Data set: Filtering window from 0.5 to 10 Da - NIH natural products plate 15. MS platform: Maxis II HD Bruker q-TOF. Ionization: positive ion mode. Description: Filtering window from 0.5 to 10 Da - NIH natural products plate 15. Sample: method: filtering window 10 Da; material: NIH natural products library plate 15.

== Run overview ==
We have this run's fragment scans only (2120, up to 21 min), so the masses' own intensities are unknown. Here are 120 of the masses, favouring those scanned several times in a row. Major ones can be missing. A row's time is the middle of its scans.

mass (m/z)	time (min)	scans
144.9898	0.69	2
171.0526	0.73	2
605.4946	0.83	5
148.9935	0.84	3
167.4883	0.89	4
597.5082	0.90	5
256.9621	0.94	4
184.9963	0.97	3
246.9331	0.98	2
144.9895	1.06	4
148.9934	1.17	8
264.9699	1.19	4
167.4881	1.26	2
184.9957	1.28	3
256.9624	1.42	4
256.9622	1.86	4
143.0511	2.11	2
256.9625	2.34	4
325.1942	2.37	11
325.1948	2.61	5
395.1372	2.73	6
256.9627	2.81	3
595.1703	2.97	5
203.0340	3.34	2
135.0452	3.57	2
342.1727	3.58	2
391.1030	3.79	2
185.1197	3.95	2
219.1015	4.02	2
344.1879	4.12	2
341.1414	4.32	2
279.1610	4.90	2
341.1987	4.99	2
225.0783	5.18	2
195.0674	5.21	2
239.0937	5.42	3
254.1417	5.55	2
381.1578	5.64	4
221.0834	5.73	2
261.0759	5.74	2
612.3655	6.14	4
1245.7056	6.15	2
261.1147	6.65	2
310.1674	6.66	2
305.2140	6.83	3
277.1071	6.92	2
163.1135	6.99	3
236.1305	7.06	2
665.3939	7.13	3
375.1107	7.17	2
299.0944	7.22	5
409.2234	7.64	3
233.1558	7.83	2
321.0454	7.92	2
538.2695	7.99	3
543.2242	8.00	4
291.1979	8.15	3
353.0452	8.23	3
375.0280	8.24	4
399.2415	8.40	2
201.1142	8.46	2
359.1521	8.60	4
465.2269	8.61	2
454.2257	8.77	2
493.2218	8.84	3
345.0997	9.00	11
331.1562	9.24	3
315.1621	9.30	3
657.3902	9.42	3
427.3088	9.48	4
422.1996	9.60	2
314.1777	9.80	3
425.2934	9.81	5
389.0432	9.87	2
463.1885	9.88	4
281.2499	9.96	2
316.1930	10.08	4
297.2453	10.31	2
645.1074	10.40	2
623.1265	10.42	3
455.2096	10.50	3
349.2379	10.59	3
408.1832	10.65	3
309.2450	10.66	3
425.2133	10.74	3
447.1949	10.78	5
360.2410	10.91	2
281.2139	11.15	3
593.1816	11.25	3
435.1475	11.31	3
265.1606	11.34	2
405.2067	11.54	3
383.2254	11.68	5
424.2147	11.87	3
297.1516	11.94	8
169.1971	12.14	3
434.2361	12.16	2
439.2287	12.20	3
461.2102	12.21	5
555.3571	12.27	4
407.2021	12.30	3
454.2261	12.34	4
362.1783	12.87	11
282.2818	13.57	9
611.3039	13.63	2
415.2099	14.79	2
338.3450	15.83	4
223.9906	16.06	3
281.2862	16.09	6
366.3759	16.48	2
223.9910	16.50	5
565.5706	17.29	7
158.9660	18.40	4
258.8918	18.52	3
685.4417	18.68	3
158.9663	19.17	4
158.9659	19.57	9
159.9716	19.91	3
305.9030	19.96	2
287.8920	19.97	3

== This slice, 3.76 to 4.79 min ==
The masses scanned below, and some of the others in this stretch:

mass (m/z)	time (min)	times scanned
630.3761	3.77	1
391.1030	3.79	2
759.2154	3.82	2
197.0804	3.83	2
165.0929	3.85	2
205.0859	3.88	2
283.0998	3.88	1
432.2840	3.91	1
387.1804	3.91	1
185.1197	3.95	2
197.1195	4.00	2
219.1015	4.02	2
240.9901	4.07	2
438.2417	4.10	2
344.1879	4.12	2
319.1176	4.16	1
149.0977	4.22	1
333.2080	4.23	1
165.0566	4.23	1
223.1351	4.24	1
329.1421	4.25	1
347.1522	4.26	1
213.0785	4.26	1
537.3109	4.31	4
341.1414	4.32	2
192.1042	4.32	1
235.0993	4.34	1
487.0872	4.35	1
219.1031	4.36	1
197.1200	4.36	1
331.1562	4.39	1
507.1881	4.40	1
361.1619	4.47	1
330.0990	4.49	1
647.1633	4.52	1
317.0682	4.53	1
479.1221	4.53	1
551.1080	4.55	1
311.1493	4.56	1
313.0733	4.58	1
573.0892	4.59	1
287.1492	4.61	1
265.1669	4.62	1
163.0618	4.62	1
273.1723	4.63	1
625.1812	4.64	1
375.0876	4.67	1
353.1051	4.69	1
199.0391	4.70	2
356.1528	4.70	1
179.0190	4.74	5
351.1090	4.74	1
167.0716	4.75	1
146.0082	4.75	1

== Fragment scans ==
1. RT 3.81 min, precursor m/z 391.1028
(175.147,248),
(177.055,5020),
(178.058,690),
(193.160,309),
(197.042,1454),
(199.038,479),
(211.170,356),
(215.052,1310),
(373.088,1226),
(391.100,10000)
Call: Ion formula C17H20NaO9+; adduct and structure open. Class: Organooxygen compounds.
Assigned peaks:
- m/z 391.100 C17H20NaO9+ (precursor)
- m/z 373.088 C17H18NaO8+ loss of H2O
- m/z 215.052 C7H12NaO6+
- m/z 199.038 C10H8NaO3+
- m/z 197.042 C7H10NaO5+
- m/z 177.055 C10H9O3+

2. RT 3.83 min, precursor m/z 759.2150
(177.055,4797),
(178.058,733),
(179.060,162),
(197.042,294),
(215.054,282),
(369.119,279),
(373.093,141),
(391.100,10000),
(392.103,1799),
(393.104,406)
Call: Ion formula C34H40NaO18+; adduct and structure open.
Assigned peaks:
- m/z 391.100 C17H20NaO9+
- m/z 177.055 C10H9O3+

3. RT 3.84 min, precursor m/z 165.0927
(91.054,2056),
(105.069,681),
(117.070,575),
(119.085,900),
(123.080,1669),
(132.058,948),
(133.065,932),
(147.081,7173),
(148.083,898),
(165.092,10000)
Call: Ion C10H13O2+, likely [M+H]+ of C10H12O2; structure open.
Assigned peaks:
- m/z 165.092 C10H13O2+ (precursor)
- m/z 147.081 C10H11O+ loss of H2O
- m/z 133.065 C9H9O+ loss of CH4O
- m/z 132.058 C9H8O+•
- m/z 123.080 C8H11O+ loss of C2H2O
- m/z 119.085 C9H11+ loss of CH2O2
- m/z 117.070 C9H9+ loss of CH4O2
- m/z 105.069 C8H9+ loss of C2H4O2
- m/z 91.054 C7H7+ loss of C3H6O2
Ranked candidates for C10H12O2 [M+H]+:
- 15% 1-(2-methoxy-6-methylphenyl)ethanone, COc1cccc(C)c1C(C)=O
- 8% 1-(2-methoxy-3-methylphenyl)ethanone, COc1c(C)cccc1C(C)=O
- 3% 1-(2-methoxy-4-methylphenyl)ethanone, COc1cc(C)ccc1C(C)=O
- 74% none of these

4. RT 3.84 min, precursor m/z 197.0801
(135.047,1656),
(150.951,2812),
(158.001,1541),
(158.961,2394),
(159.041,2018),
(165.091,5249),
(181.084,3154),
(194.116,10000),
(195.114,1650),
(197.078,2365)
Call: Best ion formula, uncertain: C8H14NaO4+. Another ion of the same compound would help confirm this. Some main peaks are unassigned, so the spectrum may be mixed.

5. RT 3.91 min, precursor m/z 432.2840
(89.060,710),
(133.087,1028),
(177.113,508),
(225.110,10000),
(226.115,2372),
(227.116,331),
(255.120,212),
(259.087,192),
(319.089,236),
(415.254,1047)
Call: Best ion formula, uncertain: C18H42NO10+.

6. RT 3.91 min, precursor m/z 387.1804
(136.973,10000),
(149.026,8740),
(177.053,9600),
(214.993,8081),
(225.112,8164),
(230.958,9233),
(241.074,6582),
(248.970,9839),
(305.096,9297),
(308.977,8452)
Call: Best ion formula, uncertain: C20H28NaO6+. Some main peaks are unassigned, so the spectrum may be mixed.

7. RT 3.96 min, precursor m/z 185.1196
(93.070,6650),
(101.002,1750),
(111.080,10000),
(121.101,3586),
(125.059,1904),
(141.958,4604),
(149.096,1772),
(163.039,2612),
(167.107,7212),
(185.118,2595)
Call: Best ion formula, uncertain: C10H17O3+. Another ion of the same compound would help confirm this.
Assigned peaks:
- m/z 185.118 C10H17O3+ (precursor)
- m/z 167.107 C10H15O2+ loss of H2O
- m/z 149.096 C10H13O+ loss of 2 H2O
- m/z 121.101 C9H13+ loss of CH2O2 + H2O
- m/z 111.080 C7H11O+ loss of C3H6O2
- m/z 93.070 C7H9+ loss of C3H8O3

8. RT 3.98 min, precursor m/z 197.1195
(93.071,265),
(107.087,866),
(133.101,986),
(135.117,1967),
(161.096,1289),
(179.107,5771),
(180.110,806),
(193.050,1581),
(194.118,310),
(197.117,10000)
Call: [M+H]+ of C11H16O3, probably Loliolide, CC1(C)CC(O)CC2(C)OC(=O)C=C12. Class: Benzofurans.
Assigned peaks:
- m/z 197.117 C11H17O3+ (precursor)
- m/z 179.107 C11H15O2+ loss of H2O
- m/z 161.096 C11H13O+ loss of 2 H2O
- m/z 135.117 C10H15+ loss of CH2O3
- m/z 133.101 C10H13+ loss of CH2O2 + H2O
- m/z 107.087 C8H11+ loss of C3H6O3
- m/z 93.071 C7H9+
Ranked candidates for C11H16O3 [M+H]+:
- 81% Loliolide, CC1(C)CC(O)CC2(C)OC(=O)C=C12
- 19% none of these

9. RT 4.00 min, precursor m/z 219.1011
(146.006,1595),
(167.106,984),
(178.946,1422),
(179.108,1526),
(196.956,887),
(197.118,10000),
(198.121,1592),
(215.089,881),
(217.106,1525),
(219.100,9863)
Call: Comes out with scan 8, and together they fit one molecule, C11H16O3, as [M+H]+ there and [M+Na]+ here. So this ion is probably C11H16NaO3+.

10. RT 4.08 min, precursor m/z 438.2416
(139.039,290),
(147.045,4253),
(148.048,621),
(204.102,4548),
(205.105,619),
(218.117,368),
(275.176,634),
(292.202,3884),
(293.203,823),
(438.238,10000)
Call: Level 2: Dicoumaroyl Spermidine | C25H31N3O4 | [M+H]+ | C(CCNC(=O)C=Cc1ccc(O)cc1)NCCCCNC(=O)C=Cc1ccc(O)cc1.
Assigned peaks:
- m/z 438.238 C25H32N3O4+ (precursor)
- m/z 292.202 C16H26N3O2+
- m/z 275.176 C16H23N2O2+
- m/z 204.102 C12H14NO2+ (*CCCNC(=O)C=Cc1ccc(O)cc1)
- m/z 147.045 C9H7O2+ coumaroyl acylium

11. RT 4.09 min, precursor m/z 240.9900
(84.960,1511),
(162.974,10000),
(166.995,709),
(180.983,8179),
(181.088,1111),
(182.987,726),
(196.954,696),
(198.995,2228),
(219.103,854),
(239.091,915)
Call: Reads as inorganic or metal-containing ion.

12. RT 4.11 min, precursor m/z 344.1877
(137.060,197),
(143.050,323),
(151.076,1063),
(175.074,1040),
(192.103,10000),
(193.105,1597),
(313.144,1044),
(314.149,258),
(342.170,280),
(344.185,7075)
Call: Best ion formula, uncertain: C20H26NO4+. A better scan would help confirm this.
Assigned peaks:
- m/z 344.185 C20H26NO4+ (precursor)
- m/z 313.144 C19H21O4+ loss of CH5N
- m/z 192.103 C11H14NO2+
- m/z 151.076 C9H11O2+

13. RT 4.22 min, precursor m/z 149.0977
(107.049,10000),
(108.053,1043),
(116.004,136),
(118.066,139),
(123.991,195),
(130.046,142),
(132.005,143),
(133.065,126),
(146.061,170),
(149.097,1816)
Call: Ion C10H13O+, likely [M+H]+ of C10H12O; structure open.
Assigned peaks:
- m/z 149.097 C10H13O+ (precursor)
- m/z 107.049 C7H7O+ loss of C3H6

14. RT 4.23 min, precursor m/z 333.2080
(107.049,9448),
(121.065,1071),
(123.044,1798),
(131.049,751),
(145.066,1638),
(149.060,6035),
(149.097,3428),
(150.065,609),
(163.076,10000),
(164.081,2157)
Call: Ion formula C20H29O4+; adduct and structure open.
Assigned peaks:
- m/z 163.076 C10H11O2+
- m/z 149.097 C10H13O+
- m/z 149.060 C9H9O2+
- m/z 145.066 C10H9O+
- m/z 131.049 C9H7O+
- m/z 123.044 C7H7O2+
- m/z 121.065 C8H9O+
- m/z 107.049 C7H7O+

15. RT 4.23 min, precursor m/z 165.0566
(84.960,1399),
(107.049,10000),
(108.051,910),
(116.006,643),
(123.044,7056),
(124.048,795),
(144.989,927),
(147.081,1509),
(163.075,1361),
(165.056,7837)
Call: Best ion formula, uncertain: C9H9O3+.
Assigned peaks:
- m/z 165.056 C9H9O3+ (precursor)
- m/z 123.044 C7H7O2+ loss of C2H2O
- m/z 107.049 C7H7O+ loss of C2H2O2

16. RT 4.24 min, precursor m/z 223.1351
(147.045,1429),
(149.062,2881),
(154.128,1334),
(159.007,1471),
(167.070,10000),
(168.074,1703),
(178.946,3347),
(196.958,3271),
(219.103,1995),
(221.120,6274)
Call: Ion formula C13H19O3+; adduct and structure open. A better scan would help confirm this. Some main peaks are unassigned, so the spectrum may be mixed.

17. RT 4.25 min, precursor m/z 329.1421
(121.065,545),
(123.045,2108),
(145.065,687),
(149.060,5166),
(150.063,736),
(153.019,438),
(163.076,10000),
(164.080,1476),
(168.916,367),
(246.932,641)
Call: Ion formula C19H21O5+; adduct and structure open.
Assigned peaks:
- m/z 163.076 C10H11O2+
- m/z 153.019 C7H5O4+
- m/z 149.060 C9H9O2+
- m/z 145.065 C10H9O+
- m/z 123.045 C7H7O2+
- m/z 121.065 C8H9O+
Ranked candidates:
- 29% 1,7-bis(3,4-dihydroxyphenyl)-6-hydroxyheptan-3-one, O=C(CCc1ccc(O)c(O)c1)CCC(O)Cc1ccc(O)c(O)c1 as [M+H-H2O]+
- 10% Hirsutanonol, O=C(CCc1ccc(O)c(O)c1)CC(O)CCc1ccc(O)c(O)c1 as [M+H-H2O]+
- 5% hirsutanone, O=C(C=CCCc1ccc(O)c(O)c1)CCc1ccc(O)c(O)c1 as [M+H]+
- 56% none of these

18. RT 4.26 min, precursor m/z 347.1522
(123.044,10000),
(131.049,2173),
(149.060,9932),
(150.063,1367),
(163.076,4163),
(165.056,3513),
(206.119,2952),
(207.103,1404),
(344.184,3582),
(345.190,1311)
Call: Tentatively Hirsutanonol, O=C(CCc1ccc(O)c(O)c1)CC(O)CCc1ccc(O)c(O)c1 or a related isomer (C19H22O6, [M+H]+). Class: Diarylheptanoids.
Assigned peaks:
- m/z 165.056 C9H9O3+
- m/z 163.076 C10H11O2+
- m/z 149.060 C9H9O2+
- m/z 131.049 C9H7O+
- m/z 123.044 C7H7O2+
Ranked candidates for C19H22O6 [M+H]+:
- 23% Hirsutanonol, O=C(CCc1ccc(O)c(O)c1)CC(O)CCc1ccc(O)c(O)c1
- 21% 1,7-bis(3,4-dihydroxyphenyl)-6-hydroxyheptan-3-one, O=C(CCc1ccc(O)c(O)c1)CCC(O)Cc1ccc(O)c(O)c1
- 56% none of these

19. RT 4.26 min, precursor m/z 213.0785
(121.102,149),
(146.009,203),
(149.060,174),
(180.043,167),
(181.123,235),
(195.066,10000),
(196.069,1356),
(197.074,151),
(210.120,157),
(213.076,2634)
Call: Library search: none. Formula candidates: C11H9N4O+, score 0.92. If right, neutral C11H8N4O, [M+H]+. Neutral losses: H2O to 195.066.

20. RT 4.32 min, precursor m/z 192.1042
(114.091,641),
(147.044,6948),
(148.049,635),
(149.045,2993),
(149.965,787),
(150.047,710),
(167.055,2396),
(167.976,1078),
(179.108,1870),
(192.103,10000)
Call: Best ion formula, uncertain: C11H14NO2+. A better scan would help confirm this.

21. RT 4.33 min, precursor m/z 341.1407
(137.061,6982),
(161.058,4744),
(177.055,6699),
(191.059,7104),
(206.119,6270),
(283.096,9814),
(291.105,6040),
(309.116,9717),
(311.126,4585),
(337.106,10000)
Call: Best ion formula, uncertain: C20H21O5+. Some main peaks are unassigned, so the spectrum may be mixed.

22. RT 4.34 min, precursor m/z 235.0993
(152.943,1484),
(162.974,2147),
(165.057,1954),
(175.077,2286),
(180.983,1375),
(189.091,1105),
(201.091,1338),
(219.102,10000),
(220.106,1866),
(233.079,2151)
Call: Best ion formula, uncertain: C13H15O4+. A better scan would help confirm this.

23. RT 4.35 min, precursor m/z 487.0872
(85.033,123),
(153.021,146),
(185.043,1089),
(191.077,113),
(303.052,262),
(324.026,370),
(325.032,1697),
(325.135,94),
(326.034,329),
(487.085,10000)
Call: Tentatively Hyperoside, O=c1c(OC2OC(CO)C(O)C(O)C2O)c(-c2ccc(O)c(O)c2)oc2cc(O)cc(O)c12 or a related isomer (C21H20O12, [M+Na]+). Class: Flavonoids.
Assigned peaks:
- m/z 487.085 C21H20NaO12+ (precursor)
- m/z 325.032 C15H10NaO7+
- m/z 324.026 C15H9NaO7+•
- m/z 303.052 C15H11O7+
- m/z 185.043 C6H10NaO5+

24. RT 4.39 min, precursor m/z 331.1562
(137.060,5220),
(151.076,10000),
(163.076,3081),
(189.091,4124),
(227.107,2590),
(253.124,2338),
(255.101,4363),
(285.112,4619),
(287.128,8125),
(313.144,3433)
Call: Ion C19H23O5+, likely [M+H]+ of C19H22O5; structure open.
Assigned peaks:
- m/z 313.144 C19H21O4+ loss of H2O
- m/z 287.128 C17H19O4+ loss of C2H4O
- m/z 285.112 C17H17O4+ loss of C2H6O
- m/z 255.101 C16H15O3+ loss of C3H8O2
- m/z 253.124 C17H17O2+ loss of C2H6O3
- m/z 227.107 C15H15O2+
- m/z 189.091 C12H13O2+
- m/z 163.076 C10H11O2+
- m/z 151.076 C9H11O2+
- m/z 137.060 C8H9O2+

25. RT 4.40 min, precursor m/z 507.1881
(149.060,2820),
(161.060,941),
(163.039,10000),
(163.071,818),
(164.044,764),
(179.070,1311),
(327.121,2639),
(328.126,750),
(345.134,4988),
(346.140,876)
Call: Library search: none. No formula scored well. Neutral losses: C6H10O5 to 345.134, C6H12O6 to 327.121.

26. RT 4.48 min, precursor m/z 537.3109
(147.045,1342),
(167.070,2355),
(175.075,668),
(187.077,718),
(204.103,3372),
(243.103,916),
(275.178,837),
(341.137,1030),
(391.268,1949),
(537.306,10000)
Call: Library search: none. No formula scored well.

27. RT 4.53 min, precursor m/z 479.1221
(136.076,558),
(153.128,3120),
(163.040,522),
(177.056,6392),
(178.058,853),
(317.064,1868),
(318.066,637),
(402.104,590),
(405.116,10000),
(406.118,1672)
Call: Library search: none. No formula scored well. By mass alone: 153.128 C10H17O+, 136.076 C8H10NO+.

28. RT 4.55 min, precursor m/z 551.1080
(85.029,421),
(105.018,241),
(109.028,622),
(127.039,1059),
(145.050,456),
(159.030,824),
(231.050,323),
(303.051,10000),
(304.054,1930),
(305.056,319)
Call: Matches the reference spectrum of Quercetin 3-O-malonylglucoside. Formula C24H22O15, ion [M+H]+, structure O=C(O)CC(=O)OCC1OC(Oc2c(-c3ccc(O)c(O)c3)oc3cc(O)cc(O)c3c2=O)C(O)C(O)C1O. Regioisomers cannot be ruled out by MS2.
Assigned peaks:
- m/z 303.051 C15H11O7+
- m/z 231.050 C9H11O7+
- m/z 159.030 C6H7O5+
- m/z 145.050 C6H9O4+
- m/z 127.039 C6H7O3+
- m/z 109.028 C6H5O2+
- m/z 85.029 C4H5O2+

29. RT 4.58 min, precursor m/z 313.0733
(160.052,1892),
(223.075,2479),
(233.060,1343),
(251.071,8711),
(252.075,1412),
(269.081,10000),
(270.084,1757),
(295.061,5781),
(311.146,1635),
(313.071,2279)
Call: Level 3: C17H12O6 | [M+H]+ | 4-(3,4-dihydroxyphenyl)-6,7-dihydroxynaphthalene-2-carboxylic acid or isomer | O=C(O)c1cc(-c2ccc(O)c(O)c2)c2cc(O)c(O)cc2c1.
Assigned peaks:
- m/z 313.071 C17H13O6+ (precursor)
- m/z 295.061 C17H11O5+ loss of H2O
- m/z 269.081 C16H13O4+ loss of CO2
- m/z 251.071 C16H11O3+ loss of CH2O3
- m/z 233.060 C16H9O2+ loss of CH4O4
- m/z 223.075 C15H11O2+ loss of C2H2O4
- m/z 160.052 C10H8O2+•

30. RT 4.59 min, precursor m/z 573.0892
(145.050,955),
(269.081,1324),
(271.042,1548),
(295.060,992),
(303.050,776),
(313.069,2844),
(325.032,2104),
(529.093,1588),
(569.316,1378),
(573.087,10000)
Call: Elutes with scan 28, and the two masses fit one molecule, C24H22O15, as [M+H]+ there and [M+Na]+ here. So this ion is probably C24H22NaO15+.
Assigned peaks:
- m/z 573.087 C24H22NaO15+ (precursor)
- m/z 325.032 C15H10NaO7+
- m/z 313.069 C15H14NaO6+
- m/z 303.050 C15H11O7+
- m/z 271.042 C9H12NaO8+
- m/z 269.081 C16H13O4+
- m/z 145.050 C6H9O4+
Ranked candidates for C24H22O15 [M+Na]+:
- 10% O=C(O)CC(=O)OC1C(O)C(CO)OC(Oc2c(-c3ccc(O)c(O)c3)oc3cc(O)cc(O)c3c2=O)C1O
- 6% Quercetin 3-O-malonylglucoside, O=C(O)CC(=O)OCC1OC(Oc2c(-c3ccc(O)c(O)c3)oc3cc(O)cc(O)c3c2=O)C(O)C(O)C1O
- 4% O=C(O)CC(=O)OC1C(Oc2c(-c3ccc(O)c(O)c3)oc3cc(O)cc(O)c3c2=O)OC(CO)C(O)C1O
- 80% none of these

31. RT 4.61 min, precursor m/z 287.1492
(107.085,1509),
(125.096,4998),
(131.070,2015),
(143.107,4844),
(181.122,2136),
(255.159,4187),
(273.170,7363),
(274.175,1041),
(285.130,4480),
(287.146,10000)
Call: Ion C12H24NaO6+, likely [M+Na]+ of C12H24O6; structure open. Another ion of the same compound would help confirm this.
Assigned peaks:
- m/z 287.146 C12H24NaO6+ (precursor)
- m/z 181.122 C11H17O2+
- m/z 143.107 C8H15O2+
- m/z 131.070 C6H11O3+
- m/z 125.096 C8H13O+
- m/z 107.085 C8H11+

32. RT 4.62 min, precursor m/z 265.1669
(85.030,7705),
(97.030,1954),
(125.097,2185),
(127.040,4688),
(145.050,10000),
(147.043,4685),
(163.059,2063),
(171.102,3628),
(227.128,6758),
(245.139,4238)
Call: Appears at about the same time as scan 31, and together they fit one molecule, C12H24O6, as [M+Na]+ there and [M+H]+ here. The ion is then C12H25O6+.

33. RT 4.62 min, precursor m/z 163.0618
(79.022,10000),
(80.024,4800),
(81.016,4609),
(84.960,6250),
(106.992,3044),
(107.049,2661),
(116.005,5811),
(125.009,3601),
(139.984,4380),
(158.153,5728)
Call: Best ion formula, uncertain: C6H11O5+. A better scan would help confirm this. Some main peaks are unassigned, so the spectrum may be mixed.

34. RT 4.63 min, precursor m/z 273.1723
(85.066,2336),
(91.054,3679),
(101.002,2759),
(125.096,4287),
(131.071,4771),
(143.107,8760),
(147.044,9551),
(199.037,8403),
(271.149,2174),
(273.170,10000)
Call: Tentatively CC(=O)C=CCCC(C)OC1OC(C)C(O)CC1O (C14H24O5, [M+H]+).
Assigned peaks:
- m/z 273.170 C14H25O5+ (precursor)
- m/z 147.044 C9H7O2+
- m/z 143.107 C8H15O2+
- m/z 131.071 C6H11O3+
- m/z 125.096 C8H13O+
- m/z 91.054 C7H7+
- m/z 85.066 C5H9O+
Ranked candidates for C14H24O5 [M+H]+:
- 62% CC(=O)C=CCCC(C)OC1OC(C)C(O)CC1O
- 38% none of these

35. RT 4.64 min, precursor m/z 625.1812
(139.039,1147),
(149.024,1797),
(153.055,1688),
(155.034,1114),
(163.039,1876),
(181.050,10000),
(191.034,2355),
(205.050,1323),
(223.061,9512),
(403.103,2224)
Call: Ion formula C28H33O16+; adduct and structure open.
Assigned peaks:
- m/z 403.103 C20H19O9+
- m/z 223.061 C11H11O5+
- m/z 205.050 C11H9O4+
- m/z 191.034 C10H7O4+
- m/z 181.050 C9H9O4+
- m/z 163.039 C9H7O3+
- m/z 155.034 C7H7O4+
- m/z 153.055 C8H9O3+
- m/z 149.024 C8H5O3+
- m/z 139.039 C7H7O3+

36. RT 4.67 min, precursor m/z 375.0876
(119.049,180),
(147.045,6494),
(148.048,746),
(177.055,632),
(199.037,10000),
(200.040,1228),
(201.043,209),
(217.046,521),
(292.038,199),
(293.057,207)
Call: Best ion formula, uncertain: C20H16NaO6+.
Assigned peaks:
- m/z 199.037 C10H8NaO3+
- m/z 177.055 C10H9O3+
- m/z 147.045 C9H7O2+

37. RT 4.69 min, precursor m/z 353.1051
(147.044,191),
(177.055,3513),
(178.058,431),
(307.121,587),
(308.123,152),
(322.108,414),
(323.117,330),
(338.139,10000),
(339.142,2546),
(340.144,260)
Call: Best ion formula, uncertain: C20H17O6+. Another ion of the same compound would help confirm this. Some main peaks are unassigned, so the spectrum may be mixed.

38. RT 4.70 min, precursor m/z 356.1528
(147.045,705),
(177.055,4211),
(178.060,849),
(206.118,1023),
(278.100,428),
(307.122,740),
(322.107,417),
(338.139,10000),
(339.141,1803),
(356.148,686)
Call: Best ion formula, uncertain: C20H22NO5+.
Assigned peaks:
- m/z 338.139 C20H20NO4+ loss of H2O
- m/z 322.107 C19H16NO4+
- m/z 206.118 C12H16NO2+
- m/z 177.055 C10H9O3+
- m/z 147.045 C9H7O2+

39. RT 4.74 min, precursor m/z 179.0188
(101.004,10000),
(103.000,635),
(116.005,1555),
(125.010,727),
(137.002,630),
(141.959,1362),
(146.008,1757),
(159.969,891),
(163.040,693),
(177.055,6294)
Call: Ion formula C4H12NaO2S2+; adduct and structure open. A better scan would help confirm this.

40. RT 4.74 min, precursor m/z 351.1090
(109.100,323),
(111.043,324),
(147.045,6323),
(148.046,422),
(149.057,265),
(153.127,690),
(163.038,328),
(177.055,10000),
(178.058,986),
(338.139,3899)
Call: Ion formula C17H19O8+; adduct and structure open.
Assigned peaks:
- m/z 177.055 C10H9O3+
- m/z 147.045 C9H7O2+
Ranked candidates:
- 24% 3-O-Feruloylquinic acid, COc1cc(C=CC(=O)OC2CC(O)(C(=O)O)CC(O)C2O)ccc1O as [M+H-H2O]+
- 5% COc1cc(C=CC(=O)OC2CC(C(=O)O)=CC(O)C2O)ccc1O as [M+H]+
- 4% 3-Feruloyl-1,5-quinolactone, COc1cc(C=CC(=O)OC2CC3(O)CC(OC3=O)C2O)ccc1O as [M+H]+
- 67% none of these

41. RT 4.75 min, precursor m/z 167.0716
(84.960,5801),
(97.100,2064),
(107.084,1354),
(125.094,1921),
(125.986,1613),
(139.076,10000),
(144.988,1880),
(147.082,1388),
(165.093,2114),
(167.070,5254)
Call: Ion formula C9H11O3+; adduct and structure open. Some main peaks are unassigned, so the spectrum may be mixed.

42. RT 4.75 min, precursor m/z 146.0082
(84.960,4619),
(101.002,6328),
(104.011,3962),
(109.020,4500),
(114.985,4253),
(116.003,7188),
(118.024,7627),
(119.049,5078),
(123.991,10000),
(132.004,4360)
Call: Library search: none. No formula scored well.

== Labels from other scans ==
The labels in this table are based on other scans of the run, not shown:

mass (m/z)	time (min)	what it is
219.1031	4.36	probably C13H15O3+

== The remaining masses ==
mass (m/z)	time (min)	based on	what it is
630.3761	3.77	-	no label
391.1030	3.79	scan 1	C17H20NaO9+
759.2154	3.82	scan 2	C34H40NaO18+
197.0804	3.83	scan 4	tentatively C8H14NaO4+ (the spectrum may be mixed)
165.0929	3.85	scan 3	probably C10H12O2 [M+H]+
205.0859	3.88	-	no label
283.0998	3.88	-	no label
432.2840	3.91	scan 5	tentatively C18H42NO10+
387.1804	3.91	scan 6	tentatively C20H28NaO6+ (the spectrum may be mixed)
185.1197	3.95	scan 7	tentatively C10H17O3+
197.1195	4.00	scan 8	likely Loliolide, C11H16O3 [M+H]+
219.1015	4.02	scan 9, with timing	probably [M+Na]+ of the molecule that gives 197.1195 (likely Loliolide)
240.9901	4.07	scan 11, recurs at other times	probably an inorganic or metal-containing ion (perhaps background, or a peak's tail)
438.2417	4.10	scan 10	putatively Dicoumaroyl Spermidine, C25H31N3O4 [M+H]+
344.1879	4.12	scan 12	tentatively C20H26NO4+
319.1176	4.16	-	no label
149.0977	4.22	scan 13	probably C10H12O [M+H]+
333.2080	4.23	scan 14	C20H29O4+
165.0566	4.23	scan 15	tentatively C9H9O3+
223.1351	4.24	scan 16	probably C13H19O3+ (the spectrum may be mixed)
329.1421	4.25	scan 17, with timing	probably [M+H-H2O]+ of the molecule that gives 347.1522 (tentatively Hirsutanonol or an isomer)
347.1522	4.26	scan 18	tentatively Hirsutanonol or an isomer, C19H22O6 [M+H]+
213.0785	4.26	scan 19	no label
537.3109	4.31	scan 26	no label
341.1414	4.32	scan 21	tentatively C20H21O5+ (the spectrum may be mixed)
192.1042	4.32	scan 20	tentatively C11H14NO2+
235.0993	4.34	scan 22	tentatively C13H15O4+
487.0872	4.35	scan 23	tentatively Hyperoside or an isomer, C21H20O12 [M+Na]+
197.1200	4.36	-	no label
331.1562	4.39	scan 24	probably C19H22O5 [M+H]+
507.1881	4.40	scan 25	no label
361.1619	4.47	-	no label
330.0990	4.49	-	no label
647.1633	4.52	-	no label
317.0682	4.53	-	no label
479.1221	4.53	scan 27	no label
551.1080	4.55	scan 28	putatively Quercetin 3-O-malonylglucoside or an isomer, C24H22O15 [M+H]+
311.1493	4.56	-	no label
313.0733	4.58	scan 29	tentatively 4-(3,4-dihydroxyphenyl)-6,7-dihydroxynaphthalene-2-carboxylic acid or an isomer, C17H12O6 [M+H]+
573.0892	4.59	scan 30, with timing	probably [M+Na]+ of the molecule that gives 551.1080 (putatively Quercetin 3-O-malonylglucoside or an isomer)
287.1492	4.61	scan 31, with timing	probably [M+Na]+ of the molecule that gives 265.1669 (C12H24O6)
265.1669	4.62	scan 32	probably C12H24O6 [M+H]+
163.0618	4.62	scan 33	tentatively C6H11O5+ (the spectrum may be mixed)
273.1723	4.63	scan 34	tentatively CC(=O)C=CCCC(C)OC1OC(C)C(O)CC1O, C14H24O5 [M+H]+
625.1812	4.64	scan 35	C28H33O16+
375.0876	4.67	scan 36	tentatively C20H16NaO6+
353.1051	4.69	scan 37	tentatively C20H17O6+ (the spectrum may be mixed)
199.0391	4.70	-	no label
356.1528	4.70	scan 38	tentatively C20H22NO5+
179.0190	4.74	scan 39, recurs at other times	probably C4H12NaO2S2+ (perhaps background, or a peak's tail)
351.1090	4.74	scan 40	C17H19O8+
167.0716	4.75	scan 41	probably C9H11O3+ (the spectrum may be mixed)
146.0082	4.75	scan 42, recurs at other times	no label (perhaps background, or a peak's tail)

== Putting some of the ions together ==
- At 4.00 min, 2 masses probably come from one molecule, likely Loliolide (C11H16O3): 197.1195 [M+H]+ and 219.1015 [M+Na]+.
- At 4.26 min, 2 masses probably come from one molecule, tentatively Hirsutanonol or an isomer (C19H22O6): 347.1522 [M+H]+ and 329.1421 [M+H-H2O]+.
- At 4.55 min, 2 masses probably come from one molecule, putatively Quercetin 3-O-malonylglucoside or an isomer (C24H22O15): 551.1080 [M+H]+ and 573.0892 [M+Na]+.
- At 4.62 min, 2 masses probably come from one molecule, C12H24O6: 265.1669 [M+H]+ and 287.1492 [M+Na]+.